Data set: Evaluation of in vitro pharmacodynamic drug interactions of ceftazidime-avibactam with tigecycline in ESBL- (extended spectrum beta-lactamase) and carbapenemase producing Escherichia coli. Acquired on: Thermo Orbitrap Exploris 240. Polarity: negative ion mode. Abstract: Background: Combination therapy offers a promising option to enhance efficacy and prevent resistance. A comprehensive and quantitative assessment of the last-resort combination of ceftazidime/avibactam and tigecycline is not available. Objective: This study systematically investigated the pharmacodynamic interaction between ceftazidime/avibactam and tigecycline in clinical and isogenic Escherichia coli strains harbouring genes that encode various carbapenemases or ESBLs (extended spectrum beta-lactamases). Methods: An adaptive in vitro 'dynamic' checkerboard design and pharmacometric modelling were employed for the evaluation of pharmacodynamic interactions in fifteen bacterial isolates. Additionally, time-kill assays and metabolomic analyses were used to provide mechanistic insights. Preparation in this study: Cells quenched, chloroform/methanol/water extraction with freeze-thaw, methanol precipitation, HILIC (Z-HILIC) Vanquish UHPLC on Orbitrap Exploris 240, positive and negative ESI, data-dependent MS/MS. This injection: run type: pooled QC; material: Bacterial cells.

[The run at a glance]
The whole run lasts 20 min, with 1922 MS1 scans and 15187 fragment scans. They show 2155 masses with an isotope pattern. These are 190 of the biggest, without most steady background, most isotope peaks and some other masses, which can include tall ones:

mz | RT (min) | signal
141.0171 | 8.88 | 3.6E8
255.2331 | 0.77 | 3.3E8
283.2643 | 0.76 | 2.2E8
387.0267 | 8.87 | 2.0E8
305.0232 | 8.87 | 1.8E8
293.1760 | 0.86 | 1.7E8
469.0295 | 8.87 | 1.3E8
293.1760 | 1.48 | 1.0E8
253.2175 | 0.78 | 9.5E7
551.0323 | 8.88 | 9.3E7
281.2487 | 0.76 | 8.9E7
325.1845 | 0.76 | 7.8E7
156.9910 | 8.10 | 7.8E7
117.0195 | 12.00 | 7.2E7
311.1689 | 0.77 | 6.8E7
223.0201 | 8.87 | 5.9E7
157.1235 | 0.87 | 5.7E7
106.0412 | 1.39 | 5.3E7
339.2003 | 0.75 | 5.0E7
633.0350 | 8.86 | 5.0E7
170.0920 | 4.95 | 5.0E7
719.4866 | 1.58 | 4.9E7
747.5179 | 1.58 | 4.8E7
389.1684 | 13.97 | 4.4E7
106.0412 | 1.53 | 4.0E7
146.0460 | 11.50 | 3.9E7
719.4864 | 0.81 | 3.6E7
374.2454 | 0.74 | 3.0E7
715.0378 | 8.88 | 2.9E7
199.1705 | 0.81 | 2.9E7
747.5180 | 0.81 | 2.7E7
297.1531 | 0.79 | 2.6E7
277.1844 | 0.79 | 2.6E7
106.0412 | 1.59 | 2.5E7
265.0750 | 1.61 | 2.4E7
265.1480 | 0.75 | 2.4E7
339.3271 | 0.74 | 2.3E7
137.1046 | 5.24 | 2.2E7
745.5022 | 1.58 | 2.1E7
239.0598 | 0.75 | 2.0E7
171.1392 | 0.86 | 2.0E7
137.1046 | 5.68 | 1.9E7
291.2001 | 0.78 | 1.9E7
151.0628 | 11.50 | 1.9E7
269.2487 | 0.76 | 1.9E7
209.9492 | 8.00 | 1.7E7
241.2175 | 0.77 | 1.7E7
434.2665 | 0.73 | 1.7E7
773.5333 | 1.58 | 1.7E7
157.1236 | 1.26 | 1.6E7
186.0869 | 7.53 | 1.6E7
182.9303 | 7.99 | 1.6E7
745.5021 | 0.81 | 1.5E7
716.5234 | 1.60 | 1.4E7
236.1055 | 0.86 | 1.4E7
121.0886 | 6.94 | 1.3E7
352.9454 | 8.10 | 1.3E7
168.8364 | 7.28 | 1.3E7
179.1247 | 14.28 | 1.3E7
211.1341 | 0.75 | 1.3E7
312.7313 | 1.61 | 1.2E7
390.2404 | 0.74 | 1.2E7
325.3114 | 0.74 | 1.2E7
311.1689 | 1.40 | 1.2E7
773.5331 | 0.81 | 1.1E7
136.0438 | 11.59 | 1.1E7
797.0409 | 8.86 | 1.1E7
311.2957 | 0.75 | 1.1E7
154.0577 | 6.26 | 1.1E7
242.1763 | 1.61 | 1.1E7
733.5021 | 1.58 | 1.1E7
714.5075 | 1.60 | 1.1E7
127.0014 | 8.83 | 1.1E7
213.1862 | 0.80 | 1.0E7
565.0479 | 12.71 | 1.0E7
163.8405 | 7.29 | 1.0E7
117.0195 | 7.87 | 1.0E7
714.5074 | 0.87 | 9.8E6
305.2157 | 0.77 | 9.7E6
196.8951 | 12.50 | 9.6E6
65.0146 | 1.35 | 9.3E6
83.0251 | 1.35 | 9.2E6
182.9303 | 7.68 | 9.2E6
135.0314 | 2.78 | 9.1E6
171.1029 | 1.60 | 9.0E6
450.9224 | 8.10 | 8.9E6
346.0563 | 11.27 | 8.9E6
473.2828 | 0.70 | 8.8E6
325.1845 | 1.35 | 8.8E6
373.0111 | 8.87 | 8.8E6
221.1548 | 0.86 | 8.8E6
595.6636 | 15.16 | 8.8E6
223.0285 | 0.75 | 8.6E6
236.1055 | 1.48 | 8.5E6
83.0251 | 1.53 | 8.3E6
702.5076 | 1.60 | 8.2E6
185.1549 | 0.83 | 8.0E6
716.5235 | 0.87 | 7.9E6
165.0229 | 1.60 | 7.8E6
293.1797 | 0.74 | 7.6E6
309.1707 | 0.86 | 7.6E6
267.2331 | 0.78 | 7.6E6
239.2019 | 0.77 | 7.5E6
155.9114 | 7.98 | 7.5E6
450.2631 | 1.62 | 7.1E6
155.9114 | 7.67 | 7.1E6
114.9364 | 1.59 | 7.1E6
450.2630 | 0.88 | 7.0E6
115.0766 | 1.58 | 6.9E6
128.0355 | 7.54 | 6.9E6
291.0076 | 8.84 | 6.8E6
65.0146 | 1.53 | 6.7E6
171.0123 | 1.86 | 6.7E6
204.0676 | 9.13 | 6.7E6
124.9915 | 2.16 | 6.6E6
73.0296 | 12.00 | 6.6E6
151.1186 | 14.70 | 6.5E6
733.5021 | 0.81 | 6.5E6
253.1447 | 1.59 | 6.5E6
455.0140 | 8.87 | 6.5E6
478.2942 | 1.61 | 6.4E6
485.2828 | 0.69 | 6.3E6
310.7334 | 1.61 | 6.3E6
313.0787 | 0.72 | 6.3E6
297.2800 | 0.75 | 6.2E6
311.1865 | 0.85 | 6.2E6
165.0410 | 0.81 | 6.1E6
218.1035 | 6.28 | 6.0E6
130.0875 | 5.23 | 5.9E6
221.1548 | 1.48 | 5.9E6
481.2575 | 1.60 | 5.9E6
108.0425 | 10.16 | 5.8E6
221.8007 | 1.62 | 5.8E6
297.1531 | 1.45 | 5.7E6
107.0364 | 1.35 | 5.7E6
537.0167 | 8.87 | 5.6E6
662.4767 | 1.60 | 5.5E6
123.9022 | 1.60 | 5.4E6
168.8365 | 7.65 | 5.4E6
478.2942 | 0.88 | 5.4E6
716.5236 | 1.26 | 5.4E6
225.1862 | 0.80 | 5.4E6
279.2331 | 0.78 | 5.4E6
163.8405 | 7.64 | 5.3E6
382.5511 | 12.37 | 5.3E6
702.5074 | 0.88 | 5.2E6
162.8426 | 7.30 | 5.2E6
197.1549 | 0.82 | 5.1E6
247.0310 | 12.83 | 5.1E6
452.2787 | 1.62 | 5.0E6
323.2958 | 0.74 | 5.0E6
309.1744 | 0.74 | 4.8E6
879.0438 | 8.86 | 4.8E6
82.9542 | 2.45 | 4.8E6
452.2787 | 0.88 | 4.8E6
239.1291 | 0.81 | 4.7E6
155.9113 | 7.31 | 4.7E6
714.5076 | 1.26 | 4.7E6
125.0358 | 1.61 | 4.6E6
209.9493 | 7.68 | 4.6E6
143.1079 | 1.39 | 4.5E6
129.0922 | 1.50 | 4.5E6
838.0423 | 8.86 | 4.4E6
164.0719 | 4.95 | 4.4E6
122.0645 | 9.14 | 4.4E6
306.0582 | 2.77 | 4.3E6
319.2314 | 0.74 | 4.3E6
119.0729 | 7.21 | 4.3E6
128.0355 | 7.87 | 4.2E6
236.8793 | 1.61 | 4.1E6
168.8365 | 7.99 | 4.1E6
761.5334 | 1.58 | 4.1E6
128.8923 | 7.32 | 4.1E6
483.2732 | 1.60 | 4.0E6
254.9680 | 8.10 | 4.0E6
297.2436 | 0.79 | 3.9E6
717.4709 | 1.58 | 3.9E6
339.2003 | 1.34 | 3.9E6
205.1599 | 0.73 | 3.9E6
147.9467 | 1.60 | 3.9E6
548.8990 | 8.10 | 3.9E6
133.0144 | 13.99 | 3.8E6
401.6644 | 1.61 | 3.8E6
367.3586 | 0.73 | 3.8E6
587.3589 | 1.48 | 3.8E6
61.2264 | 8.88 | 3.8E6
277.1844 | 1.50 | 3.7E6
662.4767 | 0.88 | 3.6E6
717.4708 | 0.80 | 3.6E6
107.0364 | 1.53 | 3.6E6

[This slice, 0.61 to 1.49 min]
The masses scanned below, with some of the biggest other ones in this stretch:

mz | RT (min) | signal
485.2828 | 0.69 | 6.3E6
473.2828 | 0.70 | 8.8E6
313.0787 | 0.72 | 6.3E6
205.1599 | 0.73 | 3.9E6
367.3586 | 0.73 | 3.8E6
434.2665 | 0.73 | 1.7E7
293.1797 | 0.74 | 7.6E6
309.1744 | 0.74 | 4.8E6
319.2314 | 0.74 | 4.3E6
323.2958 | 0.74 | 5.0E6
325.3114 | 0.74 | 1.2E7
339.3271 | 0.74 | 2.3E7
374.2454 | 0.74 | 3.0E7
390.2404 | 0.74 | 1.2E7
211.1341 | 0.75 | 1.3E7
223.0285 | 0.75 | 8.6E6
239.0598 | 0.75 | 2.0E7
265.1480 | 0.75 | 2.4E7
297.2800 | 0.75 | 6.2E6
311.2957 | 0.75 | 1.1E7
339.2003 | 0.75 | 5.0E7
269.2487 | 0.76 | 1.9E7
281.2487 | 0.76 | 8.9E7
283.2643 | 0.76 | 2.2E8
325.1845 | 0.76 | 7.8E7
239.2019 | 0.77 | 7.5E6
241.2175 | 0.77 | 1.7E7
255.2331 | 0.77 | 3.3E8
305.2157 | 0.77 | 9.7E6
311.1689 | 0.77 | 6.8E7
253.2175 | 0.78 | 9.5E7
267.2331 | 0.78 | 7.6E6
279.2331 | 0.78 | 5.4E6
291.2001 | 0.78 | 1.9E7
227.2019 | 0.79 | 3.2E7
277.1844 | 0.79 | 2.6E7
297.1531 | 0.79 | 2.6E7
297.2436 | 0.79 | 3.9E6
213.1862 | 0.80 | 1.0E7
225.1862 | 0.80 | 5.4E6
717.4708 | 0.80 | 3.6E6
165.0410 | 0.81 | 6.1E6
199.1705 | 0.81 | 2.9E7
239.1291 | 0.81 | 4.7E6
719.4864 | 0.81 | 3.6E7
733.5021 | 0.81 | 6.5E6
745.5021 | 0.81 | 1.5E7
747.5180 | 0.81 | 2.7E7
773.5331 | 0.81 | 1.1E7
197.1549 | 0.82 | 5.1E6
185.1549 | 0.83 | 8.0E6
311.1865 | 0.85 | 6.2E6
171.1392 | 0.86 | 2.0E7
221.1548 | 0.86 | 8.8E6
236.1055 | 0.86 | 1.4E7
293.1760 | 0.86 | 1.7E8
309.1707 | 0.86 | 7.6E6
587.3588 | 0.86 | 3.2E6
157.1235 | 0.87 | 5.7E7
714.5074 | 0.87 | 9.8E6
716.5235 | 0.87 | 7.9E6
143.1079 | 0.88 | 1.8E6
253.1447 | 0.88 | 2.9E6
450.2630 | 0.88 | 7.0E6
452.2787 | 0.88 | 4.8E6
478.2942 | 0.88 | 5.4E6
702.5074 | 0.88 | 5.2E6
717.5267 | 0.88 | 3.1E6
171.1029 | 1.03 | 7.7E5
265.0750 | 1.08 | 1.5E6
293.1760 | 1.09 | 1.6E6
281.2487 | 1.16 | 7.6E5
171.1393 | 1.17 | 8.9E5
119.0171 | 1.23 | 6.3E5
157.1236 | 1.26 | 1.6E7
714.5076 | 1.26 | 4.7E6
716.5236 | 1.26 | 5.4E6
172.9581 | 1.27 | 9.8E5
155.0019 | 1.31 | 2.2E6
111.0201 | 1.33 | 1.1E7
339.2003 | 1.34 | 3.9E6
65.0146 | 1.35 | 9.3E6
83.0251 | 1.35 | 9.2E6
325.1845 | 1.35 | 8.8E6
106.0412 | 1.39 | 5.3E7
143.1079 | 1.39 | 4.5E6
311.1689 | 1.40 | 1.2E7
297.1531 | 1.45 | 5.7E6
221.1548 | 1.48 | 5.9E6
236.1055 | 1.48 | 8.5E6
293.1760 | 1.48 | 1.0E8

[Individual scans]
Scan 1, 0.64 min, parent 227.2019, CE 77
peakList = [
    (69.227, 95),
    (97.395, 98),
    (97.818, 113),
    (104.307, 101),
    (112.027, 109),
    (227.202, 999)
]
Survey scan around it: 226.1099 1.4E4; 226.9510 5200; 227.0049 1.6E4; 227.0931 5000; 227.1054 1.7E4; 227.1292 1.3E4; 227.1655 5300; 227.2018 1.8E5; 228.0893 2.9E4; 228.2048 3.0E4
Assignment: The ion is C14H27O2-. This scan alone may not settle the call.

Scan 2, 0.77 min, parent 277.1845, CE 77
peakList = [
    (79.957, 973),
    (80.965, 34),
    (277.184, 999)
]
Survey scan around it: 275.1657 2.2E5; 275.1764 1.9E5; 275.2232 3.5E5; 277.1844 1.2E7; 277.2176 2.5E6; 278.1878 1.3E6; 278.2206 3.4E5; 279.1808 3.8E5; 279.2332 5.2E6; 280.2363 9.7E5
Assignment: C14H29O3S-; most likely C14H30O3S as [M-H]-. No structure assigned.
Candidates for C14H30O3S [M-H]-, with the chance of each:
  tetradecane-1-sulfonic acid, CCCCCCCCCCCCCCS(=O)(=O)O: 46%
  tetradecane-6-sulfonic acid, CCCCCCCCC(CCCCC)S(=O)(=O)O: 3%
  tetradecane-5-sulfonic acid, CCCCCCCCCC(CCCC)S(=O)(=O)O: 3%
  other: 48%

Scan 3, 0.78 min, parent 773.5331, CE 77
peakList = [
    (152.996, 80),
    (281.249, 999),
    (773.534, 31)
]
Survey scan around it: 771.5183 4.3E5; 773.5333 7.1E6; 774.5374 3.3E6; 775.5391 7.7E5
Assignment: Lipid: PG 18:1_18:1 (C42H79O10P, [M-H]-). Double-bond positions are not determined.
Annotated peaks:
  152.996 C3H6O5P-
  281.249 C18H33O2-
  773.534 C42H78O10P- (precursor)

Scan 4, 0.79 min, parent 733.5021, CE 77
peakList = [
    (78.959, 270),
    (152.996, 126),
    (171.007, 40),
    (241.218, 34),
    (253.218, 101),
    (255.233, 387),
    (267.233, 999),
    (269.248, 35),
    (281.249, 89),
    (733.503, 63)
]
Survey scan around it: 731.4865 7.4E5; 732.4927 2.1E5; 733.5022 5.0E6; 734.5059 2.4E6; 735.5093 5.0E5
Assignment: PG 16:0_17:1, C39H75O10P, [M-H]-; phosphatidylglycerol (or its isomer BMP) by its class-specific fragments. Double-bond positions are not determined.
Annotated peaks:
  78.959 O3P-
  152.996 C3H6O5P-
  253.218 C16H29O2-
  255.233 C16H31O2-
  267.233 C17H31O2-
  281.249 C18H33O2-
  733.503 C39H74O10P- (precursor)

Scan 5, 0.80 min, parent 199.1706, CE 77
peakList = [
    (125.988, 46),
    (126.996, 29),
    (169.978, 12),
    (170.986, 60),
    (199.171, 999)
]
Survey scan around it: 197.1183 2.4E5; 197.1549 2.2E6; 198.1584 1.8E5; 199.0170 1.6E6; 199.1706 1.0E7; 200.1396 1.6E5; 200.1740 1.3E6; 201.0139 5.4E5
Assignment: The ion is C12H23O2-.

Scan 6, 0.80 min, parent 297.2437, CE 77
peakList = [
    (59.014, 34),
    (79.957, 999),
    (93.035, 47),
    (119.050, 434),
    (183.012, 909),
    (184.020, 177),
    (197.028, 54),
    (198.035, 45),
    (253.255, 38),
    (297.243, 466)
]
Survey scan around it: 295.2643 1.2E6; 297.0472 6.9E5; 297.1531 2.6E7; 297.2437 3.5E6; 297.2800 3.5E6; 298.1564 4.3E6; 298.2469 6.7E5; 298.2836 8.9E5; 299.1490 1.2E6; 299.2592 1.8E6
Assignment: C18H33O3-; most likely C18H34O3 as [M-H]-. No structure assigned. The spectrum may be mixed.

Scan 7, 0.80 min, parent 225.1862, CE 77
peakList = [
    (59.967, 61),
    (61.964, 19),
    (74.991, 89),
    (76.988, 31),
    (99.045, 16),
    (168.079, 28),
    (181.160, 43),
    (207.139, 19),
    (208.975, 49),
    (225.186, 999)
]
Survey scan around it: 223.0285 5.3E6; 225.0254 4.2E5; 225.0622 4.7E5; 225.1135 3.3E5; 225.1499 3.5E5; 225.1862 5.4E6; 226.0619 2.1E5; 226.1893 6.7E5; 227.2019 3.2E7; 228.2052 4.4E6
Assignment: C14H25O2-; most likely C14H26O2 as [M-H]-. No structure assigned.

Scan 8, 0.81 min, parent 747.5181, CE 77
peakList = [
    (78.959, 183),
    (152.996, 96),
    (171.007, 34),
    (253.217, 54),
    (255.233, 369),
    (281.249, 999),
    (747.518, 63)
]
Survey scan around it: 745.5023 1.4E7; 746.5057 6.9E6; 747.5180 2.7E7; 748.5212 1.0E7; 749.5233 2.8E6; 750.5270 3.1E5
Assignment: Level 3: PG 16:0_18:1 | C40H77O10P | [M-H]-. Chain lengths come from the fragments; sn-positions and double-bond positions are open.
Annotated peaks:
  78.959 O3P-
  152.996 C3H6O5P-
  253.217 C16H29O2-
  255.233 C16H31O2-
  281.249 C18H33O2-
  747.518 C40H76O10P- (precursor)

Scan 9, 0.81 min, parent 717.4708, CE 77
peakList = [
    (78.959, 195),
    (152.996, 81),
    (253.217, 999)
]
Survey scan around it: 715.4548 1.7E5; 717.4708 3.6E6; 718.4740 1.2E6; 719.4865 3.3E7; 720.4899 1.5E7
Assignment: Lipid: PG 16:1_16:1 (C38H71O10P, [M-H]-).
Annotated peaks:
  78.959 O3P-
  152.996 C3H6O5P-
  253.217 C16H29O2-

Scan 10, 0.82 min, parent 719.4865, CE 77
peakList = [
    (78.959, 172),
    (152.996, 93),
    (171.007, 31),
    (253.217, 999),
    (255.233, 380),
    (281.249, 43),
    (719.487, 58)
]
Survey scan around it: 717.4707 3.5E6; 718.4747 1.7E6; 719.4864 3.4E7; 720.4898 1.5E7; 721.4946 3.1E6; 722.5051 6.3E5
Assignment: Fragments are those of a phosphatidylglycerol (or its isomer BMP). Mass fits PG 16:0_16:1, C38H73O10P, as [M-H]-. Double-bond positions are not determined.
Annotated peaks:
  78.959 O3P-
  152.996 C3H6O5P-
  253.217 C16H29O2-
  255.233 C16H31O2-
  281.249 C18H33O2-
  719.487 C38H72O10P- (precursor)

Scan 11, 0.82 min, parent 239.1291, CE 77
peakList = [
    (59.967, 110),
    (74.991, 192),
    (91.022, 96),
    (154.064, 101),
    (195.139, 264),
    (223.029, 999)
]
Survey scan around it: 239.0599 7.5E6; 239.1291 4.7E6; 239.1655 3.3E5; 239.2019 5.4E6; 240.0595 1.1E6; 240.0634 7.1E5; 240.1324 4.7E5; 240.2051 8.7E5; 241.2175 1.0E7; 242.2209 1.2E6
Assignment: C13H19O4-; most likely C13H20O4 as [M-H]-. No structure assigned. Some main peaks are unassigned, so the spectrum may be mixed. The spectrum may be mixed.

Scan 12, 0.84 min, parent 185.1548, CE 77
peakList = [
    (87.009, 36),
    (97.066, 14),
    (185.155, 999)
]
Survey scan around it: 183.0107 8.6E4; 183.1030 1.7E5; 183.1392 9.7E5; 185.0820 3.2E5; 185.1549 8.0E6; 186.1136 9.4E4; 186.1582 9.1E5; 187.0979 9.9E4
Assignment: C11H21O2-; most likely C11H22O2 as [M-H]-. No structure assigned.

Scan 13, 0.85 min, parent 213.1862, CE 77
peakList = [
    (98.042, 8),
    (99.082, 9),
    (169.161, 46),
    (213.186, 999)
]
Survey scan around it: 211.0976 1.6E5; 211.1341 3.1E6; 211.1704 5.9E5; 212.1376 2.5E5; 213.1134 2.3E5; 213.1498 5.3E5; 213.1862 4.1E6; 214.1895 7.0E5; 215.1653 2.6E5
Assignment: C13H25O2-; most likely C13H26O2 as [M-H]-. No structure assigned.
Annotated peaks:
  99.082 C6H11O-
  169.161 C11H21O-
  213.186 C13H25O2- (precursor)

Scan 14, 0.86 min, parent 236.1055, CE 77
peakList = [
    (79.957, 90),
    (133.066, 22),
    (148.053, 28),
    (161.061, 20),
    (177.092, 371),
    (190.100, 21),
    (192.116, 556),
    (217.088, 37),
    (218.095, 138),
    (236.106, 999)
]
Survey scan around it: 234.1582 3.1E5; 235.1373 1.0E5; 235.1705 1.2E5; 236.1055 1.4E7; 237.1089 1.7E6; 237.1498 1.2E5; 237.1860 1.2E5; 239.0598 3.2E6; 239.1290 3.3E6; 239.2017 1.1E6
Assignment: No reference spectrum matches. Tentative formulas, best first: C9H19NO4P-, score 0.14. Mass differences fit H2O to 218.095, CO2 to 192.116.

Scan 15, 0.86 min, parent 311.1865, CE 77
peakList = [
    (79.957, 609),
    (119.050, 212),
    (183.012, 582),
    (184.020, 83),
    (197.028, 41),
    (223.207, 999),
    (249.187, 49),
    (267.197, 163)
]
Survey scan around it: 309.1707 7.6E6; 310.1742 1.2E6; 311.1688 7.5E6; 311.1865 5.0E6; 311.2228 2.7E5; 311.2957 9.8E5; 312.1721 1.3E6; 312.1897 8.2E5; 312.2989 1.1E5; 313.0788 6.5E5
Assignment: C17H27O5-; most likely C17H28O5 as [M-H]-. No structure assigned. The spectrum may be mixed.
Annotated peaks:
  119.050 C8H7O-
  223.207 C15H27O-
  249.187 C16H25O2-
  267.197 C16H27O3-
Candidates for C17H28O5 [M-H]-, with the chance of each:
  11-(2-hydroxy-3,4-dimethyl-5-oxofuran-2-yl)undecanoic acid, CC1=C(C)C(O)(CCCCCCCCCCC(=O)O)OC1=O: 19%
  COC(C)(C)CCCC(C)CC=C(C(=O)O)C(C)=CC(=O)O: 15%
  5-oxo-2-(1-oxododecan-2-yl)oxolane-2-carboxylic acid, CCCCCCCCCCC(C=O)C1(C(=O)O)CCC(=O)O1: 3%
  other: 63%

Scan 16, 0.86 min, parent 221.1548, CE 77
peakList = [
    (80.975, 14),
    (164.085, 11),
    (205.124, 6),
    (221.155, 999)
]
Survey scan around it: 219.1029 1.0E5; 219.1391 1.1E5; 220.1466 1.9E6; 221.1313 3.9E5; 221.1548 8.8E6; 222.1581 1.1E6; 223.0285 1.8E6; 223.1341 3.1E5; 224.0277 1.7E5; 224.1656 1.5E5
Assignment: The ion is C14H21O2-. May be an in-source fragment.
Annotated peaks:
  164.085 C10H12O2-•
  205.124 C13H17O2-
  221.155 C14H21O2- (precursor)

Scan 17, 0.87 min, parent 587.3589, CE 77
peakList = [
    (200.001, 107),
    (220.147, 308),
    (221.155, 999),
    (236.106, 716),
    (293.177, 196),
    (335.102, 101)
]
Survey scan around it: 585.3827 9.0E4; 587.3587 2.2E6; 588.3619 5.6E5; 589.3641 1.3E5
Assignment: Tentative composition C34H51O8-.
Annotated peaks:
  220.147 C14H20O2-•
  221.155 C14H21O2-
  236.106 C13H16O4-•
  293.177 C17H25O4-

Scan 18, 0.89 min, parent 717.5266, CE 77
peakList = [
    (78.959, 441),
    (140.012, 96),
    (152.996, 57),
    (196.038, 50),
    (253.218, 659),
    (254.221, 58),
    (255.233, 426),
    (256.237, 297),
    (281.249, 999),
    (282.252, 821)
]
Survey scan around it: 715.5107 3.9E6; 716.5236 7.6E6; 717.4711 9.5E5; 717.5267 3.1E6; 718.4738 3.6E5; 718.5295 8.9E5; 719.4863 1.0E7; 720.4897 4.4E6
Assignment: Tentatively the lipid PE 34:1 (C39H76NO8P, [M-H]-). The selected precursor is its M+1 isotope peak.

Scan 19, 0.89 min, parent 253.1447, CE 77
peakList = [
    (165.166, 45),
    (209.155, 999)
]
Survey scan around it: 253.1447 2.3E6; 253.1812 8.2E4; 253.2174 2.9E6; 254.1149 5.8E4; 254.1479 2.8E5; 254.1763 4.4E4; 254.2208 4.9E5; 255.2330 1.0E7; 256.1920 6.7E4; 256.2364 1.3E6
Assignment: C14H21O4-; most likely C14H22O4 as [M-H]-. No structure assigned. The spectrum may be mixed.
Annotated peaks:
  165.166 C12H21-
  209.155 C13H21O2-
Candidates for C14H22O4 [M-H]-, with the chance of each:
  C=C1C(=O)OC(CCCCCCCC)C1C(=O)O: 14%
  other: 86%

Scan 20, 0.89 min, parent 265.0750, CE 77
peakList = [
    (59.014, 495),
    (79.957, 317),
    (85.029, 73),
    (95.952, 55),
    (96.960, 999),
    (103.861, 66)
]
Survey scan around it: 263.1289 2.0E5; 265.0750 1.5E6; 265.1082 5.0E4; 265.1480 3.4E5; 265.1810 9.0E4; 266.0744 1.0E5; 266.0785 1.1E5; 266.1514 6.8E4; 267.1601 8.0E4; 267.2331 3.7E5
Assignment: Tentative composition C10H17O6S-.
Annotated peaks:
  59.014 C2H3O2-
  85.029 C4H5O2-
  96.960 HO4S-

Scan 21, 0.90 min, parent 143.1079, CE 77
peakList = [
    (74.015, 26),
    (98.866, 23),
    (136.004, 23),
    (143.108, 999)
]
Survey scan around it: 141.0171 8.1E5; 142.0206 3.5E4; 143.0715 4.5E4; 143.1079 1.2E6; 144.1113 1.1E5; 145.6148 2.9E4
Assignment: The ion is C8H15O2-. This scan alone may not settle the call.

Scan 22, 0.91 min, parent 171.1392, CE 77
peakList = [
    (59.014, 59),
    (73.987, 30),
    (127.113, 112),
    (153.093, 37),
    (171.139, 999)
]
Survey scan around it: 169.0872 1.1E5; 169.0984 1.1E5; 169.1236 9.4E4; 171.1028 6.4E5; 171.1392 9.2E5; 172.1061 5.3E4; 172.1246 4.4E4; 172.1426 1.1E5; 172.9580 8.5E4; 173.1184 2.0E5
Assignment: C10H19O2-; most likely C10H20O2 as [M-H]-. No structure assigned.
Annotated peaks:
  59.014 C2H3O2-
  127.113 C8H15O-
  171.139 C10H19O2- (precursor)

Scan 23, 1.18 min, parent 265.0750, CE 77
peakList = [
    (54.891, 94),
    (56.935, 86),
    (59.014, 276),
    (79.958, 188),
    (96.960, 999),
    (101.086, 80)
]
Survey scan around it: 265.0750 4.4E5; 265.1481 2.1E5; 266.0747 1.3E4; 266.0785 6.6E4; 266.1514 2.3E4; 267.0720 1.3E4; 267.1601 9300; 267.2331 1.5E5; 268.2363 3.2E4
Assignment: Tentative composition C10H17O6S-.
Annotated peaks:
  59.014 C2H3O2-
  96.960 HO4S-

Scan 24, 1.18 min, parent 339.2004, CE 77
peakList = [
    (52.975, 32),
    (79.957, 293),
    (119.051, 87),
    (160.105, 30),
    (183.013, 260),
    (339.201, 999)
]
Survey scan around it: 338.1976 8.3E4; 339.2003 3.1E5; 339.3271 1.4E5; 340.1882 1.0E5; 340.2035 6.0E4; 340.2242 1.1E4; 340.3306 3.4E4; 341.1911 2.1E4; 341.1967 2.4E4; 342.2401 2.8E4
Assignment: Likely calcium adduct ion: CaC13H35N2O3S-.

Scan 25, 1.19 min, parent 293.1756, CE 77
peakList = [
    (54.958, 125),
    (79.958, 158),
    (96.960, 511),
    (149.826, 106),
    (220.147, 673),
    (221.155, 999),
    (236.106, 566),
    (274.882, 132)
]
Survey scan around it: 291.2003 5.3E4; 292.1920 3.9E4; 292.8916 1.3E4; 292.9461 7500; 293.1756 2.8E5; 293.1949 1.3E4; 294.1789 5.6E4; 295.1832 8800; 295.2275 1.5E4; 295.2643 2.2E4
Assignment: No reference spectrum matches. Tentative formulas, best first: C17H25O4-, score 0.78.

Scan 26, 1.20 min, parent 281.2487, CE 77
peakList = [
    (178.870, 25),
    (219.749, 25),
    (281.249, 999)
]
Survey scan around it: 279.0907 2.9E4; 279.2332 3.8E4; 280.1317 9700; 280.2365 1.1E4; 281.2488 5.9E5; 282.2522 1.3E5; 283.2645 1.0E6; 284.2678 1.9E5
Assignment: Tentative composition C18H33O2-. This scan alone may not settle the call.

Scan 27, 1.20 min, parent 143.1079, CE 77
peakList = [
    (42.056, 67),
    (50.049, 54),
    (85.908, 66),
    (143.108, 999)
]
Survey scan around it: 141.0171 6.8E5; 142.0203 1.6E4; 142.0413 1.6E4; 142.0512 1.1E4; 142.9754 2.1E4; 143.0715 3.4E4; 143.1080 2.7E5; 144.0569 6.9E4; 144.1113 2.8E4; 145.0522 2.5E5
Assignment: The ion is C8H15O2-.

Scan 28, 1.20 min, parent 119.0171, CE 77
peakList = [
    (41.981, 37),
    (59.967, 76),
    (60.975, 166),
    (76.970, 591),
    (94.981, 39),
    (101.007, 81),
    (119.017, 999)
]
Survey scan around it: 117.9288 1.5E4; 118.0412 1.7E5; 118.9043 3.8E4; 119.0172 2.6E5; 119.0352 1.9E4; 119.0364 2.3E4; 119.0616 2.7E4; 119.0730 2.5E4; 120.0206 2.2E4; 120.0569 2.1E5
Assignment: Tentative composition C4H7O2S-.
Annotated peaks:
  60.975 CHOS-
  76.970 CHO2S-
  101.007 C4H5OS-
  119.017 C4H7O2S- (precursor)

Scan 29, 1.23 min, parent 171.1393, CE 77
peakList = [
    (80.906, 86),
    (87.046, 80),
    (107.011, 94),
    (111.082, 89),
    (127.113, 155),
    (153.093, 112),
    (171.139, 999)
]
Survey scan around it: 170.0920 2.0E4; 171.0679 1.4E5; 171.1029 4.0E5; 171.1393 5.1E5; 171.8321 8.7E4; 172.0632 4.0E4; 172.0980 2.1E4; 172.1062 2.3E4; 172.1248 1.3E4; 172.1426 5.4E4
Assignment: C10H19O2-; most likely C10H20O2 as [M-H]-. No structure assigned. The spectrum may be mixed.

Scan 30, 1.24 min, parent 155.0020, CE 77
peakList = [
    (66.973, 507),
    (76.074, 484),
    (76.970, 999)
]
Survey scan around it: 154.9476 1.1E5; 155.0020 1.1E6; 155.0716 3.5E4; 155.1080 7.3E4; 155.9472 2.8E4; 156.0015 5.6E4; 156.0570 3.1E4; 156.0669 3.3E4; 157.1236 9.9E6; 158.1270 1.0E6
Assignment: Tentative composition C3H7O5S-.
Annotated peaks:
  76.970 CHO2S-
Candidates for C3H8O5S [M-H]-, with the chance of each:
  methyl 2,2-dihydroxyethanesulfonate, COS(=O)(=O)CC(O)O: 14%
  other: 86%

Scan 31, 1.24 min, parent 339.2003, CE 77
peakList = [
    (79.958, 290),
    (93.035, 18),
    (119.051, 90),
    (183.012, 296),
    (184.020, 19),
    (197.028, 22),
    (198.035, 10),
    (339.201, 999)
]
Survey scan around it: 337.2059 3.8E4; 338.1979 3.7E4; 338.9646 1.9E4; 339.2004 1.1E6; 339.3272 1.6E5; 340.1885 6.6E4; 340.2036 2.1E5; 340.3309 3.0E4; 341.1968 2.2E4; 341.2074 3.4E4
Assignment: Likely calcium adduct ion: CaC13H35N2O3S-.

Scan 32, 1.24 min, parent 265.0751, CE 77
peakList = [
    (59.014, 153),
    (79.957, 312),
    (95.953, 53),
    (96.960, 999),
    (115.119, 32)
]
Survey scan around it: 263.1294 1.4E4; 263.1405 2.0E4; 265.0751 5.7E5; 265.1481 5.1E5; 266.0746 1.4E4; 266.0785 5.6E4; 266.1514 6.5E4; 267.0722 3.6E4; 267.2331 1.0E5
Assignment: Tentative composition C10H17O6S-.
Annotated peaks:
  59.014 C2H3O2-
  96.960 HO4S-

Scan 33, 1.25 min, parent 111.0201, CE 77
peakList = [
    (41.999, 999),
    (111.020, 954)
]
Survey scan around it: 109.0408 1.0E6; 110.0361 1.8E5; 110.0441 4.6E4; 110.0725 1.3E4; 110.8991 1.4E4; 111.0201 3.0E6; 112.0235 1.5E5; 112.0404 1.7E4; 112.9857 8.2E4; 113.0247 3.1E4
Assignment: The ion is C4H3N2O2-. This scan alone may not settle the call.
Annotated peaks:
  41.999 CNO-
  111.020 C4H3N2O2- (precursor)

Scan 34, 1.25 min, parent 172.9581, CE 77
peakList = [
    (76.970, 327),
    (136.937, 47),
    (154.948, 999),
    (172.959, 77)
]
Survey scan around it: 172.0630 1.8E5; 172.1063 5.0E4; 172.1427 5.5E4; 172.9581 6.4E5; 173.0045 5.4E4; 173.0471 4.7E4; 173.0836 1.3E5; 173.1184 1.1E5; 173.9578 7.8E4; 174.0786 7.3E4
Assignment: Tentative composition C2H5O5S2-. This scan alone may not settle the call.
Annotated peaks:
  76.970 CHO2S-
  136.937 C2HO3S2-
  154.948 C2H3O4S2-
  172.959 C2H5O5S2- (precursor)

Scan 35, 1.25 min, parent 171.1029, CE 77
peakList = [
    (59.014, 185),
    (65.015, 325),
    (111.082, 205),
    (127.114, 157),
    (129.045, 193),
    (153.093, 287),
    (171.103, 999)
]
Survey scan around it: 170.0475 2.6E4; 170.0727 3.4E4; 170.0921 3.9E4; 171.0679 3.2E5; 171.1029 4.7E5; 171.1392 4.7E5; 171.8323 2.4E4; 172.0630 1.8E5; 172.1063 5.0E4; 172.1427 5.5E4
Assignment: The ion is C9H15O3-. The spectrum may be mixed.
Annotated peaks:
  59.014 C2H3O2-
  111.082 C7H11O-
  127.114 C8H15O-
  153.093 C9H13O2-
  171.103 C9H15O3- (precursor)

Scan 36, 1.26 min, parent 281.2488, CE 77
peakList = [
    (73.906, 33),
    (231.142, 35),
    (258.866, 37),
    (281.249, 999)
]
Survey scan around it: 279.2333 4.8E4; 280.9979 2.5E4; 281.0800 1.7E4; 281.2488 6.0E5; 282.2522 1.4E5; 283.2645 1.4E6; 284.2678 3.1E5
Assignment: The ion is C18H33O2-. May be an in-source fragment.

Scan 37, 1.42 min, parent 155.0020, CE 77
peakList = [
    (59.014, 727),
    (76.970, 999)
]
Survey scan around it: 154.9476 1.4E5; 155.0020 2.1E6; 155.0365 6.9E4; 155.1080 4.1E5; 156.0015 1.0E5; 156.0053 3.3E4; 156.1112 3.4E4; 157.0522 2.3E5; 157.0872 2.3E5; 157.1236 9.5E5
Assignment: Tentative composition C3H7O5S-.
Annotated peaks:
  59.014 C2H3O2-
  76.970 CHO2S-
Candidates, with the chance of each:
  LLQ, O=S(=O)(O)CC(O)CO as [M-H]-: 6%
  methyl hydroxymethanesulfinate, COS(=O)CO as [M+HCOO]-: 4%
  1,2,3-trihydroxypropane-1-sulfinic acid, O=S(O)C(O)C(O)CO as [M-H]-: 4%
  other: 86%

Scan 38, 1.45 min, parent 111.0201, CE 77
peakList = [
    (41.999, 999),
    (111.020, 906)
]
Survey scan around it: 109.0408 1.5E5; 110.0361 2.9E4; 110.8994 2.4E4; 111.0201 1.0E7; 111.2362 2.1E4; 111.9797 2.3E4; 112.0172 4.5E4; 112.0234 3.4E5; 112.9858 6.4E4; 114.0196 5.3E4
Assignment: The ion is C4H3N2O2-. This scan alone may not settle the call.
Annotated peaks:
  41.999 CNO-
  111.020 C4H3N2O2- (precursor)

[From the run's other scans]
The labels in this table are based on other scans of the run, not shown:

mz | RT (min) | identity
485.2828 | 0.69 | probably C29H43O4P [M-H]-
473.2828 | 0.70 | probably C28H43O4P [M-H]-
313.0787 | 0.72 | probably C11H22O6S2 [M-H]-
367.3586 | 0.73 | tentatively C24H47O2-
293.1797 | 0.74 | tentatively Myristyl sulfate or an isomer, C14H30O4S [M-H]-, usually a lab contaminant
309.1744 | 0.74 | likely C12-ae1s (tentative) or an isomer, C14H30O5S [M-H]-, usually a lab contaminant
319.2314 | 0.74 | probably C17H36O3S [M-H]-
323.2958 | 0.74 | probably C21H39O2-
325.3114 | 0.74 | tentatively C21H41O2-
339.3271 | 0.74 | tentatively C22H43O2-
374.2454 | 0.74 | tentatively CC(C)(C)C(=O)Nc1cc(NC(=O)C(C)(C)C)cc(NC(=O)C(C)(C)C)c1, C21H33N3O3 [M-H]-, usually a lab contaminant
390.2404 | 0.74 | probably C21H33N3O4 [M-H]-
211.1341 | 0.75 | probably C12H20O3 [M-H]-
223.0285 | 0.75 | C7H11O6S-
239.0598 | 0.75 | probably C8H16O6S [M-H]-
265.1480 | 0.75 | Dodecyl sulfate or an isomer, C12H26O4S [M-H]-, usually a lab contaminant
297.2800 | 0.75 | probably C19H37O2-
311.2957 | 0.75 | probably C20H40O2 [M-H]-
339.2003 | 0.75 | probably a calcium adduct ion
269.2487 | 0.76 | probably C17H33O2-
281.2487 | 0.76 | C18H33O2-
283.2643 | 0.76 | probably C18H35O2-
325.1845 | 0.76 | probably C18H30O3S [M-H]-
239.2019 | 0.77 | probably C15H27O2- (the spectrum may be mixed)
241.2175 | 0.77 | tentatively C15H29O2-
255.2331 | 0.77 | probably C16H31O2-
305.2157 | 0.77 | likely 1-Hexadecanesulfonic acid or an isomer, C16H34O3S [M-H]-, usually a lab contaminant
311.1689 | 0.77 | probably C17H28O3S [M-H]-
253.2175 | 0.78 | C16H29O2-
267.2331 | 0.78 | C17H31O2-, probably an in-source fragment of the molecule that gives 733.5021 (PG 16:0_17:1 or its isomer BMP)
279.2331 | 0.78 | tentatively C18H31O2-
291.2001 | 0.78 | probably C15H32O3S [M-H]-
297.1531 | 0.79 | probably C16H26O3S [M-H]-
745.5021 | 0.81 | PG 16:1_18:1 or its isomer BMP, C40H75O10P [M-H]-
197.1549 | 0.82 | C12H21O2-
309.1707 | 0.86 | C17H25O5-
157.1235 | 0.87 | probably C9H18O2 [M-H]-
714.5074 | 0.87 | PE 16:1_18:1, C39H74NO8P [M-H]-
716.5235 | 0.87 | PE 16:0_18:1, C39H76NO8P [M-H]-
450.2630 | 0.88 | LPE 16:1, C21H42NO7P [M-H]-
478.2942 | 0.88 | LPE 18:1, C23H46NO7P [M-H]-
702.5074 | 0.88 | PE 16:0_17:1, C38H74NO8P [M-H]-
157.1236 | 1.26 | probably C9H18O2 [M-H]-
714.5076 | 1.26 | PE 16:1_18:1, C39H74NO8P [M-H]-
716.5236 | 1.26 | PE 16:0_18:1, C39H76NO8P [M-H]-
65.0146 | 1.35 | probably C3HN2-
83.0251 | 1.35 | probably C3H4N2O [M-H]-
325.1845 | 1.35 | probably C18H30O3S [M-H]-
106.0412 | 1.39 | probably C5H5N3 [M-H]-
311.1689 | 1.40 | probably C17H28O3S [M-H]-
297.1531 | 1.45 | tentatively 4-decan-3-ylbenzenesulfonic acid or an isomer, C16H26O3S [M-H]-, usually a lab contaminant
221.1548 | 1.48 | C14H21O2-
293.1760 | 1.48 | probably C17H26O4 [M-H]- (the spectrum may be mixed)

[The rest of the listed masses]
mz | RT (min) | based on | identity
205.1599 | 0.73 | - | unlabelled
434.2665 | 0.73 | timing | probably [M+CH3COO]- of the molecule that gives 374.2454 (C21H33N3O3), usually a lab contaminant
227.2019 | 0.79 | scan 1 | probably C14H27O2-
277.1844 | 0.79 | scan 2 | probably C14H30O3S [M-H]-
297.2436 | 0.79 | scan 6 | probably C18H34O3 [M-H]- (the spectrum may be mixed)
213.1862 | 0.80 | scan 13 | probably C13H26O2 [M-H]-
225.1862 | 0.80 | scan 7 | probably C14H26O2 [M-H]-
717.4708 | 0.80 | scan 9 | PG 16:1_16:1 or its isomer BMP, C38H71O10P [M-H]-
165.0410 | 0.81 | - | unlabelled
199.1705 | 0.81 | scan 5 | probably C12H23O2-
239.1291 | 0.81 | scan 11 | probably C13H20O4 [M-H]- (the spectrum may be mixed)
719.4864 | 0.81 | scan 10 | PG 16:0_16:1 or its isomer BMP, C38H73O10P [M-H]-
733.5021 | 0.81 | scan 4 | PG 16:0_17:1 or its isomer BMP, C39H75O10P [M-H]-
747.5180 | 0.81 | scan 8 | PG 16:0_18:1 or its isomer BMP, C40H77O10P [M-H]-
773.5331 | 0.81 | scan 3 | PG 18:1_18:1 or its isomer BMP, C42H79O10P [M-H]-
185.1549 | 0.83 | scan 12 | probably C11H22O2 [M-H]-
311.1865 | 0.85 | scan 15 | probably C17H28O5 [M-H]- (the spectrum may be mixed)
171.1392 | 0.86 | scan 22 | probably C10H20O2 [M-H]-
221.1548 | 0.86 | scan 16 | C14H21O2-
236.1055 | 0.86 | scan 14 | unlabelled
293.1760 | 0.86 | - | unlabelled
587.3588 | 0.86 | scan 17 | tentatively C34H51O8-
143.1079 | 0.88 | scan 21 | probably C8H15O2-
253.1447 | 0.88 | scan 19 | probably C14H22O4 [M-H]- (the spectrum may be mixed)
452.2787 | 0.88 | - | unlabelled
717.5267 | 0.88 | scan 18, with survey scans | probably an isotope peak of 716.5235
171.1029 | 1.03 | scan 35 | C9H15O3- (the spectrum may be mixed)
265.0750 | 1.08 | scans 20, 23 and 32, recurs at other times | tentatively C10H17O6S- (perhaps background, or a peak's tail)
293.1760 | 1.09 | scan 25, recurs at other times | unlabelled (perhaps background, or a peak's tail)
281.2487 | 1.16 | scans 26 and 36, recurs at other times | tentatively C18H33O2- (perhaps background, or a peak's tail)
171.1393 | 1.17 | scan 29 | probably C10H20O2 [M-H]- (the spectrum may be mixed)
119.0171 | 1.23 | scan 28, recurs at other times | tentatively C4H7O2S- (perhaps background, or a peak's tail)
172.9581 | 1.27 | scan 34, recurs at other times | tentatively C2H5O5S2- (perhaps background, or a peak's tail)
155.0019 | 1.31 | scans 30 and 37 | tentatively C3H7O5S-
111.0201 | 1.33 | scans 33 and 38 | probably C4H3N2O2-
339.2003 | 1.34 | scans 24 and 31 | probably a calcium adduct ion
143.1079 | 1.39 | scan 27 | probably C8H15O2-
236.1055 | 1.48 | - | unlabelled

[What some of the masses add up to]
- At 0.74 min, 2 masses probably come from one molecule, tentatively CC(C)(C)C(=O)Nc1cc(NC(=O)C(C)(C)C)cc(NC(=O)C(C)(C)C)c1 (C21H33N3O3), usually a lab contaminant: 374.2454 [M-H]- and 434.2665 [M+CH3COO]-.
- At 0.81 min, 2 masses probably come from one molecule, PG 16:0_17:1 or its isomer BMP (C39H75O10P): 733.5021 [M-H]- and 267.2331 fragment.